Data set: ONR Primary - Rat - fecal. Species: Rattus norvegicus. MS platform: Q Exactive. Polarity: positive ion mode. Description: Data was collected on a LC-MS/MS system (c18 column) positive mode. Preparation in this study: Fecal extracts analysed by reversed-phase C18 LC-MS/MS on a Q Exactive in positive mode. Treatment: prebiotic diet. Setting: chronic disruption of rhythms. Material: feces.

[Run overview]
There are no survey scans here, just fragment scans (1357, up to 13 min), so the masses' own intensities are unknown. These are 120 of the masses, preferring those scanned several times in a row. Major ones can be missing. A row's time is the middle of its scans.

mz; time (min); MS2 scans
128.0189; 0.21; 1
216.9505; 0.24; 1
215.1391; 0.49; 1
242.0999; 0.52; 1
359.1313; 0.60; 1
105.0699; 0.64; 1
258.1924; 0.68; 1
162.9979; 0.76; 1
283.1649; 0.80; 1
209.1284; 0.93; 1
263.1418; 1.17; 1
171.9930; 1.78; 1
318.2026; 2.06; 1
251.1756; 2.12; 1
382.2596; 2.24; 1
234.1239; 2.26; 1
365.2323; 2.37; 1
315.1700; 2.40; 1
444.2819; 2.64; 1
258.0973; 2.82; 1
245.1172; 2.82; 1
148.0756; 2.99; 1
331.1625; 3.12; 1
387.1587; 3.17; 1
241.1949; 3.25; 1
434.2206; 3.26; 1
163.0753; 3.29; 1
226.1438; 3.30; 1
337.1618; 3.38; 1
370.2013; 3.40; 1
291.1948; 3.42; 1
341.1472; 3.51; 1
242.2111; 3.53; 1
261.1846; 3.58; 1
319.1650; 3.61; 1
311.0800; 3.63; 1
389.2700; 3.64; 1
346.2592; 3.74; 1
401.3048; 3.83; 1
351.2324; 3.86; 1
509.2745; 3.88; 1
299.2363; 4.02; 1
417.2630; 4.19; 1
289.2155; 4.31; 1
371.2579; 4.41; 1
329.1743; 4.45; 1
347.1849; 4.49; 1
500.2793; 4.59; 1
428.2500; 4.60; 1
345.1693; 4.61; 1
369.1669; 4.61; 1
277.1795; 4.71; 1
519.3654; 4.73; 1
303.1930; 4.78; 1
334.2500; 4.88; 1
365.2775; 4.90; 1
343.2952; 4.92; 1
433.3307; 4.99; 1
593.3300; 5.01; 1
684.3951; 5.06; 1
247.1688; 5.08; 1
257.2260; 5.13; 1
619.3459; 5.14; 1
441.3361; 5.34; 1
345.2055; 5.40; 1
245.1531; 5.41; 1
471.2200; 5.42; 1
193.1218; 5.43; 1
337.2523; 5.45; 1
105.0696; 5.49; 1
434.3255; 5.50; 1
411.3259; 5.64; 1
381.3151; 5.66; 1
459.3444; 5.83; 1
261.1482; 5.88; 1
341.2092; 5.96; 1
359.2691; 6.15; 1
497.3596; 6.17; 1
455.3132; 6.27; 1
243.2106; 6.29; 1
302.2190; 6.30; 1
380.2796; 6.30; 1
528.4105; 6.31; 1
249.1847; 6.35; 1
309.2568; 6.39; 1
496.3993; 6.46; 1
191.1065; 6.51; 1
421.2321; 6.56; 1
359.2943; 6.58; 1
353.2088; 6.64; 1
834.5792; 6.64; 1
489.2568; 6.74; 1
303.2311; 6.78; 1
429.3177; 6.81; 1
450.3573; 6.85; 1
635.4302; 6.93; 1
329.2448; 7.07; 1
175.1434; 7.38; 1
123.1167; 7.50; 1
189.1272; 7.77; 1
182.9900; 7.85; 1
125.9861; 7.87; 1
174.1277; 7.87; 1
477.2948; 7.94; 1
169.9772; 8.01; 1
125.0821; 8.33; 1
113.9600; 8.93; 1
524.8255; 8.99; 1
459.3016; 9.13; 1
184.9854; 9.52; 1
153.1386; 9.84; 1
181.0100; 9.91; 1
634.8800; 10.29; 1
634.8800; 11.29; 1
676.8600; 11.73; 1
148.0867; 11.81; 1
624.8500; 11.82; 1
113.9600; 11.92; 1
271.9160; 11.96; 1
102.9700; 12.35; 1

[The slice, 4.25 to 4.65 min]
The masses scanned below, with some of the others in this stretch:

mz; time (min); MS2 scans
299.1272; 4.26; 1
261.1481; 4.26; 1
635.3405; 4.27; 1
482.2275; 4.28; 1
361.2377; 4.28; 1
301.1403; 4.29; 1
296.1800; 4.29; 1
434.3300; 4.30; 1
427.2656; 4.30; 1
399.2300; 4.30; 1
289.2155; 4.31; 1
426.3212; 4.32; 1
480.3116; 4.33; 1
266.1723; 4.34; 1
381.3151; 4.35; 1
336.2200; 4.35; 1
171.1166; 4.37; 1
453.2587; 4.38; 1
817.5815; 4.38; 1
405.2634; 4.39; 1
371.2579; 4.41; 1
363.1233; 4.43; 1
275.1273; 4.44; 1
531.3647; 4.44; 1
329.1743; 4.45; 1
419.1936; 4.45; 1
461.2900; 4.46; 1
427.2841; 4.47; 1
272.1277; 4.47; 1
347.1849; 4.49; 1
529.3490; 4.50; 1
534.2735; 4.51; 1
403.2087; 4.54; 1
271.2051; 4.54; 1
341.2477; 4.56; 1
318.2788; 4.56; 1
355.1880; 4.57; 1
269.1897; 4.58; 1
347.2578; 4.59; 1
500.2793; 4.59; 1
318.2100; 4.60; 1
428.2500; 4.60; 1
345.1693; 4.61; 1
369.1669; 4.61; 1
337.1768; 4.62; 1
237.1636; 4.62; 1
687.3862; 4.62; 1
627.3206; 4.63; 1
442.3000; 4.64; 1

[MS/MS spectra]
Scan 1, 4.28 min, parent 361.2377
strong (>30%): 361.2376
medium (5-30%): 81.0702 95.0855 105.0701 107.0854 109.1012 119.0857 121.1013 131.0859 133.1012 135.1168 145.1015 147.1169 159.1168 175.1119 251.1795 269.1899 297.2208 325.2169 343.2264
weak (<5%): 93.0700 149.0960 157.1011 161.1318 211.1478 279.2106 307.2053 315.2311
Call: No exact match. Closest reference: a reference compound, CC1(C(=O)O)CCCC2(C)C1CCC13CC(CCC21)C1(CO)OC31 ([M+H-H2O]+ 317.2111), shifted by +44.0262 (+C2H4O). 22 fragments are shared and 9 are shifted. Ion formula C22H33O4+. The formula is firmer than the structure.
Peaks:
- 81.0702 C6H9+
- 93.0700 C7H9+
- 95.0855 C7H11+
- 105.0701 C8H9+
- 107.0854 C8H11+
- 109.1012 C8H13+
- 119.0857 C9H11+
- 121.1013 C9H13+
- 131.0859 C10H11+
- 133.1012 C10H13+
- 135.1168 C10H15+
- 145.1015 C11H13+
- 147.1169 C11H15+
- 149.0960 C10H13O+
- 157.1011 C12H13+
- 159.1168 C12H15+
- 175.1119 C12H15O+
- 211.1478 C16H19+
- 269.1899 C19H25O+ (loss of C3H8O3)
- 297.2208 C21H29O+ (loss of CH2O2 + H2O)
- 315.2311 C21H31O2+ (loss of CH2O2)
- 325.2169 C22H29O2+ (loss of 2 H2O)
- 343.2264 C22H31O3+ (loss of H2O)
- 361.2376 C22H33O4+ precursor

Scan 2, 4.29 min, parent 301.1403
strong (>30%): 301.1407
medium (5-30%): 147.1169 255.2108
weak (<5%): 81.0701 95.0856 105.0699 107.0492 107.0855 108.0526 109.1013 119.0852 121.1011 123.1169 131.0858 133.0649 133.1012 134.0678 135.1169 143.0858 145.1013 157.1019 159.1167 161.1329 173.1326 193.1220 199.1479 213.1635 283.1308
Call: Ion C16H22NaO4+, likely [M+Na]+ of C16H22O4; structure open.
Peaks:
- 81.0701 C6H9+
- 95.0856 C7H11+
- 105.0699 C8H9+
- 107.0492 C7H7O+
- 107.0855 C8H11+
- 109.1013 C8H13+
- 119.0852 C9H11+
- 121.1011 C9H13+
- 123.1169 C9H15+
- 131.0858 C10H11+
- 133.0649 C9H9O+
- 133.1012 C10H13+
- 135.1169 C10H15+
- 143.0858 C11H11+
- 145.1013 C11H13+
- 147.1169 C11H15+
- 157.1019 C12H13+
- 159.1167 C12H15+
- 161.1329 C12H17+
- 173.1326 C13H17+
- 193.1220 C12H17O2+
- 199.1479 C15H19+
- 283.1308 C16H20NaO3+ (loss of H2O)
- 301.1407 C16H22NaO4+ precursor

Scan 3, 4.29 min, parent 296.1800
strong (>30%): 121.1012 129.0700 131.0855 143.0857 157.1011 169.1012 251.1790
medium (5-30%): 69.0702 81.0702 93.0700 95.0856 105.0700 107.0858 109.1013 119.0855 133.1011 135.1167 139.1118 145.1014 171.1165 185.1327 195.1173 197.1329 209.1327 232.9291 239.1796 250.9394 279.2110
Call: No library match. Formula: undetermined. Low-mass fragments fit 145.1014 C11H13+, 139.1118 C9H15O+, 135.1167 C10H15+, 133.1011 C10H13+, 131.0855 C10H11+, 121.1012 C9H13+, 119.0855 C9H11+, 109.1013 C8H13+, 107.0858 C8H11+, 105.0700 C8H9+, 95.0856 C7H11+, 93.0700 C7H9+, 81.0702 C6H9+, 69.0702 C5H9+.

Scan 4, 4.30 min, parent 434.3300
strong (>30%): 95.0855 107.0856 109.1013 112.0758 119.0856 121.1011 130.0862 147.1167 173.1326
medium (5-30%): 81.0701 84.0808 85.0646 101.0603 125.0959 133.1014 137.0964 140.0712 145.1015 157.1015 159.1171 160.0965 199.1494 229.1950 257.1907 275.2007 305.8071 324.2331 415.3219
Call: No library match. Tentative formulas, best first: C23H48NO4S+, score 0.36. Low-mass fragments fit 173.1326 C13H17+, 159.1171 C12H15+, 157.1015 C12H13+, 147.1167 C11H15+, 145.1015 C11H13+, 140.0712 C7H10NO2+, 137.0964 C9H13O+, 133.1014 C10H13+, 130.0862 C6H12NO2+, 121.1011 C9H13+, 119.0856 C9H11+, 112.0758 C6H10NO+, 109.1013 C8H13+, 107.0856 C8H11+, 101.0603 C5H9O2+, 95.0855 C7H11+, 84.0808 C5H10N+, 81.0701 C6H9+.

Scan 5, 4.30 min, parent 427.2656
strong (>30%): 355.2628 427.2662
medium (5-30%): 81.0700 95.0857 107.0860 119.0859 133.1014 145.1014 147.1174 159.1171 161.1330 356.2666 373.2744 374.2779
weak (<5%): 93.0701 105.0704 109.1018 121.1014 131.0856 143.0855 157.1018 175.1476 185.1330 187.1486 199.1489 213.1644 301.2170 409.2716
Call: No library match. Formula: undetermined. Low-mass fragments fit 161.1330 C12H17+, 159.1171 C12H15+, 157.1018 C12H13+, 147.1174 C11H15+, 145.1014 C11H13+, 143.0855 C11H11+, 133.1014 C10H13+, 131.0856 C10H11+, 121.1014 C9H13+, 119.0859 C9H11+, 109.1018 C8H13+, 107.0860 C8H11+, 105.0704 C8H9+, 95.0857 C7H11+, 93.0701 C7H9+, 81.0700 C6H9+.

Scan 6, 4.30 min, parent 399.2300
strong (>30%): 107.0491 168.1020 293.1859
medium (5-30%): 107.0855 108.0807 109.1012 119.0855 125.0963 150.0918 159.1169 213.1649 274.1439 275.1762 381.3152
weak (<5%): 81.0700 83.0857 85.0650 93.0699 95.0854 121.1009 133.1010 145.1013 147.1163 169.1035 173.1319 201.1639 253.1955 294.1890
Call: Ion C23H31N2O4+, likely [M+H]+ of C23H30N2O4; structure open.
Peaks:
- 107.0491 C7H7O+
- 107.0855 C8H11+
- 108.0807 C7H10N+
- 109.1012 C8H13+
- 119.0855 C9H11+
- 125.0963 C8H13O+
- 150.0918 C9H12NO+
- 159.1169 C12H15+
- 168.1020 C9H14NO2+
- 213.1649 C16H21+
- 274.1439 C16H20NO3+
- 275.1762 C16H23N2O2+
- 293.1859 C16H25N2O3+

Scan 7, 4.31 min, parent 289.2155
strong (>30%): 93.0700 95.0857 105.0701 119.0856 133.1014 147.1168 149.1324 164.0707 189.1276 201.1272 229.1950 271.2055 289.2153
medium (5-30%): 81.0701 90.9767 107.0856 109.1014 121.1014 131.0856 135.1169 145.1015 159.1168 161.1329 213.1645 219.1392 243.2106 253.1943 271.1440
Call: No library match. Formula: undetermined. Losses from the precursor: H2O to 271.2055, 2 H2O to 253.1943, CH2O2 to 243.2106, C2H4O2 to 229.1950. Low-mass fragments fit 161.1329 C12H17+, 159.1168 C12H15+, 149.1324 C11H17+, 147.1168 C11H15+, 145.1015 C11H13+, 135.1169 C10H15+, 133.1014 C10H13+, 131.0856 C10H11+, 121.1014 C9H13+, 119.0856 C9H11+, 109.1014 C8H13+, 107.0856 C8H11+, 105.0701 C8H9+, 95.0857 C7H11+, 93.0700 C7H9+, 81.0701 C6H9+.

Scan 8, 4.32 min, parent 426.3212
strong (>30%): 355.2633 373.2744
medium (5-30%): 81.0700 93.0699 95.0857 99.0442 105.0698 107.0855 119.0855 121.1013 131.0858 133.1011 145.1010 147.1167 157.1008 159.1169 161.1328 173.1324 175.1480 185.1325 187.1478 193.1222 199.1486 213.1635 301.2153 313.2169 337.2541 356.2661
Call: Likely Muricholic acid, CC(CCC(=O)O)C1CCC2C3C(O)C(O)C4CC(O)CCC4(C)C3CCC12C (C24H40O5, [M+NH4]+). Class: Steroids and steroid derivatives.
Candidates for C24H40O5 [M+NH4]+, with the chance of each:
- Muricholic acid, CC(CCC(=O)O)C1CCC2C3C(O)C(O)C4CC(O)CCC4(C)C3CCC12C: 72%
- CC(CCC(=O)O)C1CCC2C3C(O)CC4CC(O)CCC4(C)C3C(O)CC12C: 5%
- not listed: 23%
Peaks:
- 81.0700 C6H9+
- 93.0699 C7H9+
- 95.0857 C7H11+
- 99.0442 C5H7O2+
- 105.0698 C8H9+
- 107.0855 C8H11+
- 119.0855 C9H11+
- 121.1013 C9H13+
- 131.0858 C10H11+
- 133.1011 C10H13+
- 145.1010 C11H13+
- 147.1167 C11H15+
- 157.1008 C12H13+
- 159.1169 C12H15+
- 161.1328 C12H17+
- 173.1324 C13H17+
- 175.1480 C13H19+
- 185.1325 C14H17+
- 187.1478 C14H19+
- 193.1222 C12H17O2+
- 199.1486 C15H19+
- 213.1635 C16H21+
- 313.2169 C21H29O2+
- 337.2541 C24H33O+
- 355.2633 C24H35O2+
- 373.2744 C24H37O3+ (loss of 2 H2O + NH3)

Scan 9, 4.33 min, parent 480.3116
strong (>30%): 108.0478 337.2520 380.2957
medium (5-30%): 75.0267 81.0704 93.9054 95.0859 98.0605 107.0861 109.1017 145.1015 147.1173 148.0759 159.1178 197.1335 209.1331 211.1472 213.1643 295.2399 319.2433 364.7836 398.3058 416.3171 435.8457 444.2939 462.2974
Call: Best ion formula, uncertain: C27H46NO4S+. Class: Steroids and steroid derivatives.
Candidates, with the chance of each:
- CC(CCC(=O)NCCS(C)=O)C1CCC2C3C=CC4CC(O)CCC4(C)C3CC(O)C12C as [M+H]+ (in silico): 11%
- CC(CCC(=O)NCCS(C)=O)C1CCC2C3C(O)CC4CC(O)CCC4(C)C3CC(O)C12C as [M+H-H2O]+: 5%
- CC(CCC(=O)NCCS(C)=O)C1CCC2C3C(O)CC4CC(=O)CCC4(C)C3CCC12C as [M+H]+ (in silico): 4%
- not listed: 80%
Peaks:
- 75.0267 C3H7S+
- 81.0704 C6H9+
- 95.0859 C7H11+
- 98.0605 C5H8NO+
- 107.0861 C8H11+
- 108.0478 C3H10NOS+
- 109.1017 C8H13+
- 145.1015 C11H13+
- 147.1173 C11H15+
- 148.0759 C9H10NO+
- 159.1178 C12H15+
- 197.1335 C15H17+
- 209.1331 C16H17+
- 213.1643 C16H21+
- 319.2433 C24H31+
- 337.2520 C24H33O+
- 380.2957 C26H38NO+
- 398.3058 C26H40NO2+
- 416.3171 C26H42NO3+ (loss of CH4OS)
- 444.2939 C27H42NO2S+ (loss of 2 H2O)

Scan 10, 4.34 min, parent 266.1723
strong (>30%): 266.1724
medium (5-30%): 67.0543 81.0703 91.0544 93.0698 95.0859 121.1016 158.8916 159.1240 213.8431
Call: Best ion formula, uncertain: C13H25NNaO3+. Another ion of the same compound would help confirm this.
Peaks:
- 67.0543 C5H7+
- 81.0703 C6H9+
- 91.0544 C7H7+
- 93.0698 C7H9+
- 95.0859 C7H11+
- 121.1016 C9H13+
- 266.1724 C13H25NNaO3+ precursor

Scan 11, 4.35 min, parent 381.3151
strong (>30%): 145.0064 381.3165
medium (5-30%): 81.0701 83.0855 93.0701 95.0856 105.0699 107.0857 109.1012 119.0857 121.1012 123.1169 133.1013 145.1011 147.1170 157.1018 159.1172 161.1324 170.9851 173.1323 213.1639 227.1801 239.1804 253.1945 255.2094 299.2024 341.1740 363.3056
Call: Composition C27H41O+; not identified further.
Candidates, with the chance of each:
- Secalciferol, C=C1CCC(O)CC1=CC=C1CCCC2(C)C1CCC2C(C)CCC(O)C(C)(C)O as [M+H-2H2O]+: 11%
- CC(CCC(O)C(C)(C)O)C1CCC2C3=CC=C4CC(O)CCC4(C)C3CCC21C as [M+H-2H2O]+: 8%
- 24-keto-25dehydrocholesterol, C=C(C)C(=O)CCC(C)C1CCC2C3CC=C4CC(O)CCC4(C)C3CCC12C as [M+H-H2O]+: 7%
- C=C(C)CC=CC(C)C1CCC2C3=CC=C4CC(O)CCC4(C)C3CCC21C as [M+H]+: 6%
- not listed: 68%
Peaks:
- 81.0701 C6H9+
- 83.0855 C6H11+
- 93.0701 C7H9+
- 95.0856 C7H11+
- 105.0699 C8H9+
- 107.0857 C8H11+
- 109.1012 C8H13+
- 119.0857 C9H11+
- 121.1012 C9H13+
- 123.1169 C9H15+
- 133.1013 C10H13+
- 145.1011 C11H13+
- 147.1170 C11H15+
- 157.1018 C12H13+
- 159.1172 C12H15+
- 161.1324 C12H17+
- 173.1323 C13H17+
- 213.1639 C16H21+
- 227.1801 C17H23+
- 239.1804 C18H23+
- 253.1945 C19H25+
- 363.3056 C27H39+ (loss of H2O)
- 381.3165 C27H41O+ precursor

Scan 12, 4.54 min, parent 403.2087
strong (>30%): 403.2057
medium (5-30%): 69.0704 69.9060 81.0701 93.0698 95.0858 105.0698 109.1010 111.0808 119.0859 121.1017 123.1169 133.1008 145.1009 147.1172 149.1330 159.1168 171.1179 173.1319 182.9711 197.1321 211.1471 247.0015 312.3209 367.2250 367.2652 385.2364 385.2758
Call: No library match. Formula: undetermined. Low-mass fragments fit 173.1319 C13H17+, 159.1168 C12H15+, 149.1330 C11H17+, 147.1172 C11H15+, 145.1009 C11H13+, 133.1008 C10H13+, 123.1169 C9H15+, 121.1017 C9H13+, 119.0859 C9H11+, 111.0808 C7H11O+, 109.1010 C8H13+, 105.0698 C8H9+, 95.0858 C7H11+, 93.0698 C7H9+, 81.0701 C6H9+, 69.0704 C5H9+.

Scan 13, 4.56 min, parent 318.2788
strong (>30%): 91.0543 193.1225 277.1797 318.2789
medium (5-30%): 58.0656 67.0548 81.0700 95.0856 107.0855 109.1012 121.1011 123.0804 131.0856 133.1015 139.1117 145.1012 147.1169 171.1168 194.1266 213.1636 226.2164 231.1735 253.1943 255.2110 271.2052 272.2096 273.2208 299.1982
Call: Best ion formula, uncertain: C21H36NO+.
Peaks:
- 58.0656 C3H8N+
- 67.0548 C5H7+
- 81.0700 C6H9+
- 91.0543 C7H7+
- 95.0856 C7H11+
- 107.0855 C8H11+
- 109.1012 C8H13+
- 121.1011 C9H13+
- 123.0804 C8H11O+
- 131.0856 C10H11+
- 133.1015 C10H13+
- 139.1117 C9H15O+
- 145.1012 C11H13+
- 147.1169 C11H15+
- 171.1168 C13H15+
- 226.2164 C14H28NO+ (loss of C7H8)
- 231.1735 C16H23O+ (loss of C5H13N)
- 255.2110 C19H27+
- 273.2208 C19H29O+ (loss of C2H7N)
- 318.2789 C21H36NO+ precursor

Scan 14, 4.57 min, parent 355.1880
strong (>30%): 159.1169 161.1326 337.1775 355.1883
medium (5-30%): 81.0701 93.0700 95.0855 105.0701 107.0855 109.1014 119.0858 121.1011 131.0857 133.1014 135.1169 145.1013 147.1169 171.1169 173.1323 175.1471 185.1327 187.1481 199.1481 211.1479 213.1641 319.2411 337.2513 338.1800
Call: Ion C20H28NaO4+, likely [M+Na]+ of C20H28O4; structure open.
Peaks:
- 81.0701 C6H9+
- 93.0700 C7H9+
- 95.0855 C7H11+
- 105.0701 C8H9+
- 107.0855 C8H11+
- 109.1014 C8H13+
- 119.0858 C9H11+
- 121.1011 C9H13+
- 131.0857 C10H11+
- 133.1014 C10H13+
- 135.1169 C10H15+
- 145.1013 C11H13+
- 147.1169 C11H15+
- 159.1169 C12H15+
- 161.1326 C12H17+
- 171.1169 C13H15+
- 173.1323 C13H17+
- 185.1327 C14H17+
- 187.1481 C14H19+
- 199.1481 C15H19+
- 211.1479 C16H19+
- 213.1641 C16H21+
- 337.1775 C20H26NaO3+ (loss of H2O)
- 355.1883 C20H28NaO4+ precursor

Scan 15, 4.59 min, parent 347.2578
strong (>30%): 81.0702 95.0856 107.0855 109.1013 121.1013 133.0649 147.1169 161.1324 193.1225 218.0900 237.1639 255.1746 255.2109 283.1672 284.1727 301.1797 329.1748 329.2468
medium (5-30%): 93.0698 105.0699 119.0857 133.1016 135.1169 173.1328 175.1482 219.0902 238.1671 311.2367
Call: Ion C22H35O3+, likely [M+H]+ of C22H34O3; structure open.
Candidates for C22H34O3 [M+H]+, with the chance of each:
- CC1C(=O)OC2CC3C4CCC5CC(O)CCC5(C)C4CCC3(C)C21: 10%
- 3Beta-Hydroxy-23,24-Bisnorchol-5-Enic Acid, CC(C(=O)O)C1CCC2C3CC=C4CC(O)CCC4(C)C3CCC12C: 5%
- not listed: 85%
Peaks:
- 81.0702 C6H9+
- 93.0698 C7H9+
- 95.0856 C7H11+
- 105.0699 C8H9+
- 107.0855 C8H11+
- 109.1013 C8H13+
- 119.0857 C9H11+
- 121.1013 C9H13+
- 133.0649 C9H9O+
- 133.1016 C10H13+
- 135.1169 C10H15+
- 147.1169 C11H15+
- 161.1324 C12H17+
- 173.1328 C13H17+
- 175.1482 C13H19+
- 193.1225 C12H17O2+
- 255.2109 C19H27+ (loss of C3H8O3)
- 311.2367 C22H31O+ (loss of 2 H2O)
- 329.2468 C22H33O2+ (loss of H2O)

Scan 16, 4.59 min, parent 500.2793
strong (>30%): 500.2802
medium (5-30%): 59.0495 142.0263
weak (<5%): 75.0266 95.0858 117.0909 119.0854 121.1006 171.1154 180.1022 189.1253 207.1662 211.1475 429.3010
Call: Ion C27H43NNaO4S+, likely [M+Na]+ of C27H43NO4S; structure open. Another ion of the same compound would help confirm this.
Peaks:
- 59.0495 C3H7O+
- 75.0266 C3H7S+
- 95.0858 C7H11+
- 117.0909 C6H13O2+
- 119.0854 C9H11+
- 121.1006 C9H13+
- 142.0263 C7H5NNaO+
- 180.1022 C10H14NO2+
- 189.1253 C11H18NaO+
- 211.1475 C16H19+
- 429.3010 C27H41O4+ (loss of H2NNaS)
- 500.2802 C27H43NNaO4S+ precursor

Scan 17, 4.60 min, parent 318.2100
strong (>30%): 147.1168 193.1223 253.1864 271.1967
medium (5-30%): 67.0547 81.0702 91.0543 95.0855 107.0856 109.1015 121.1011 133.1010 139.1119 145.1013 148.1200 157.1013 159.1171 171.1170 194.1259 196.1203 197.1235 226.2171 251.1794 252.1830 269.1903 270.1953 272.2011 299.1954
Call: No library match. Tentative formulas, best first: C16H32NO3S+, score 0.35. Low-mass fragments fit 139.1119 C9H15O+, 109.1015 C8H13+, 107.0856 C8H11+, 95.0855 C7H11+, 91.0543 C7H7+, 81.0702 C6H9+, 67.0547 C5H7+.

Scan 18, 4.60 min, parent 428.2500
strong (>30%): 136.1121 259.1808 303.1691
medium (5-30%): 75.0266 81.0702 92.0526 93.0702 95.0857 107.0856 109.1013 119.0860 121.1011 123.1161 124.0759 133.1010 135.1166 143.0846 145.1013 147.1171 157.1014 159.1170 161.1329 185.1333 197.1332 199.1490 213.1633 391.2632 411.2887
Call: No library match. Formula: undetermined. Low-mass fragments fit 161.1329 C12H17+, 159.1170 C12H15+, 157.1014 C12H13+, 147.1171 C11H15+, 145.1013 C11H13+, 136.1121 C9H14N+, 135.1166 C10H15+, 133.1010 C10H13+, 124.0759 C7H10NO+, 121.1011 C9H13+, 119.0860 C9H11+, 109.1013 C8H13+, 107.0856 C8H11+, 95.0857 C7H11+, 93.0702 C7H9+, 81.0702 C6H9+.

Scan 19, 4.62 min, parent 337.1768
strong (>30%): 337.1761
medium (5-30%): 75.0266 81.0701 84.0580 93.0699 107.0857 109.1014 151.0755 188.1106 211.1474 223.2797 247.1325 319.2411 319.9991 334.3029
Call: Best ion formula, uncertain: C20H26NaO3+. This scan alone may not settle the call.
Candidates for C20H26O3 [M+Na]+, with the chance of each:
- Estradiol acetate, CC(=O)Oc1ccc2c(c1)CCC1C2CCC2(C)C(O)CCC12: 12%
- not listed: 88%
Peaks:
- 81.0701 C6H9+
- 93.0699 C7H9+
- 107.0857 C8H11+
- 109.1014 C8H13+
- 151.0755 C9H11O2+
- 211.1474 C16H19+
- 247.1325 C15H19O3+ (loss of C5H7Na)
- 337.1761 C20H26NaO3+ precursor

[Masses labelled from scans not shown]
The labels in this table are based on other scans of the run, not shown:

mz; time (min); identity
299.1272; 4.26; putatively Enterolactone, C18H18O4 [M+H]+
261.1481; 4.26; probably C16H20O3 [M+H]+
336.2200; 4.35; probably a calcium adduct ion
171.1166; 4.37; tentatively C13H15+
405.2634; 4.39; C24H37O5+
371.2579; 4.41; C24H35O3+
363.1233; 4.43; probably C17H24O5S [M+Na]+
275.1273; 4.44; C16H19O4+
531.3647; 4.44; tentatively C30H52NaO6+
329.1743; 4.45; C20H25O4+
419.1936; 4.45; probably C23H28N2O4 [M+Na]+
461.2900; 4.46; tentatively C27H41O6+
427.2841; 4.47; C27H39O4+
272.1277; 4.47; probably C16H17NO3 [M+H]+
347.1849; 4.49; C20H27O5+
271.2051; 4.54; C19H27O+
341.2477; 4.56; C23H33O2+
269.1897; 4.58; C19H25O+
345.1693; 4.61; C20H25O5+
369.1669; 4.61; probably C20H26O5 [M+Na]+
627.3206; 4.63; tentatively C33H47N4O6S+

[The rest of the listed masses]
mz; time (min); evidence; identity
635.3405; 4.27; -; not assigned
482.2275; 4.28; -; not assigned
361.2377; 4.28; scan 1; C22H33O4+
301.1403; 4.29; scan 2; probably C16H22O4 [M+Na]+
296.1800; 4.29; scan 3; not assigned
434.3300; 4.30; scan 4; not assigned
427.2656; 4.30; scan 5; not assigned
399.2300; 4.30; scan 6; probably C23H30N2O4 [M+H]+
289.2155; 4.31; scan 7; not assigned
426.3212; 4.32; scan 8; likely Muricholic acid, C24H40O5 [M+NH4]+
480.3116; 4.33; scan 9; tentatively C27H46NO4S+
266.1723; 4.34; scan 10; tentatively C13H25NNaO3+
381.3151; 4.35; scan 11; C27H41O+
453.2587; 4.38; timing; probably [M+2Na-H]+ of the molecule that gives 426.3212 (likely Muricholic acid)
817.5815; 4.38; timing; probably [2M+H]+ of the molecule that gives 426.3212 (likely Muricholic acid)
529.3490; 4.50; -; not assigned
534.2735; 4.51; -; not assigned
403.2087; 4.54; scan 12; not assigned
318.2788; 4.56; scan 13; tentatively C21H36NO+
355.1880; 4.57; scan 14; probably C20H28O4 [M+Na]+
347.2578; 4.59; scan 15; probably C22H34O3 [M+H]+
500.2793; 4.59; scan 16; probably C27H43NO4S [M+Na]+
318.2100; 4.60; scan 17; not assigned
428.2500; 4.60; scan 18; not assigned
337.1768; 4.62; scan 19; tentatively C20H26NaO3+
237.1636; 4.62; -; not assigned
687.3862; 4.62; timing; probably [2M+Na]+ of the molecule that gives 355.1880 (C20H28O4)
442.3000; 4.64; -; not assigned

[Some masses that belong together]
- At 4.32 min, 3 masses probably come from one molecule, likely Muricholic acid (C24H40O5): 426.3212 [M+NH4]+, 453.2587 [M+2Na-H]+ and 817.5815 [2M+H]+.
- At 4.57 min, 2 masses probably come from one molecule, C20H28O4: 355.1880 [M+Na]+ and 687.3862 [2M+Na]+.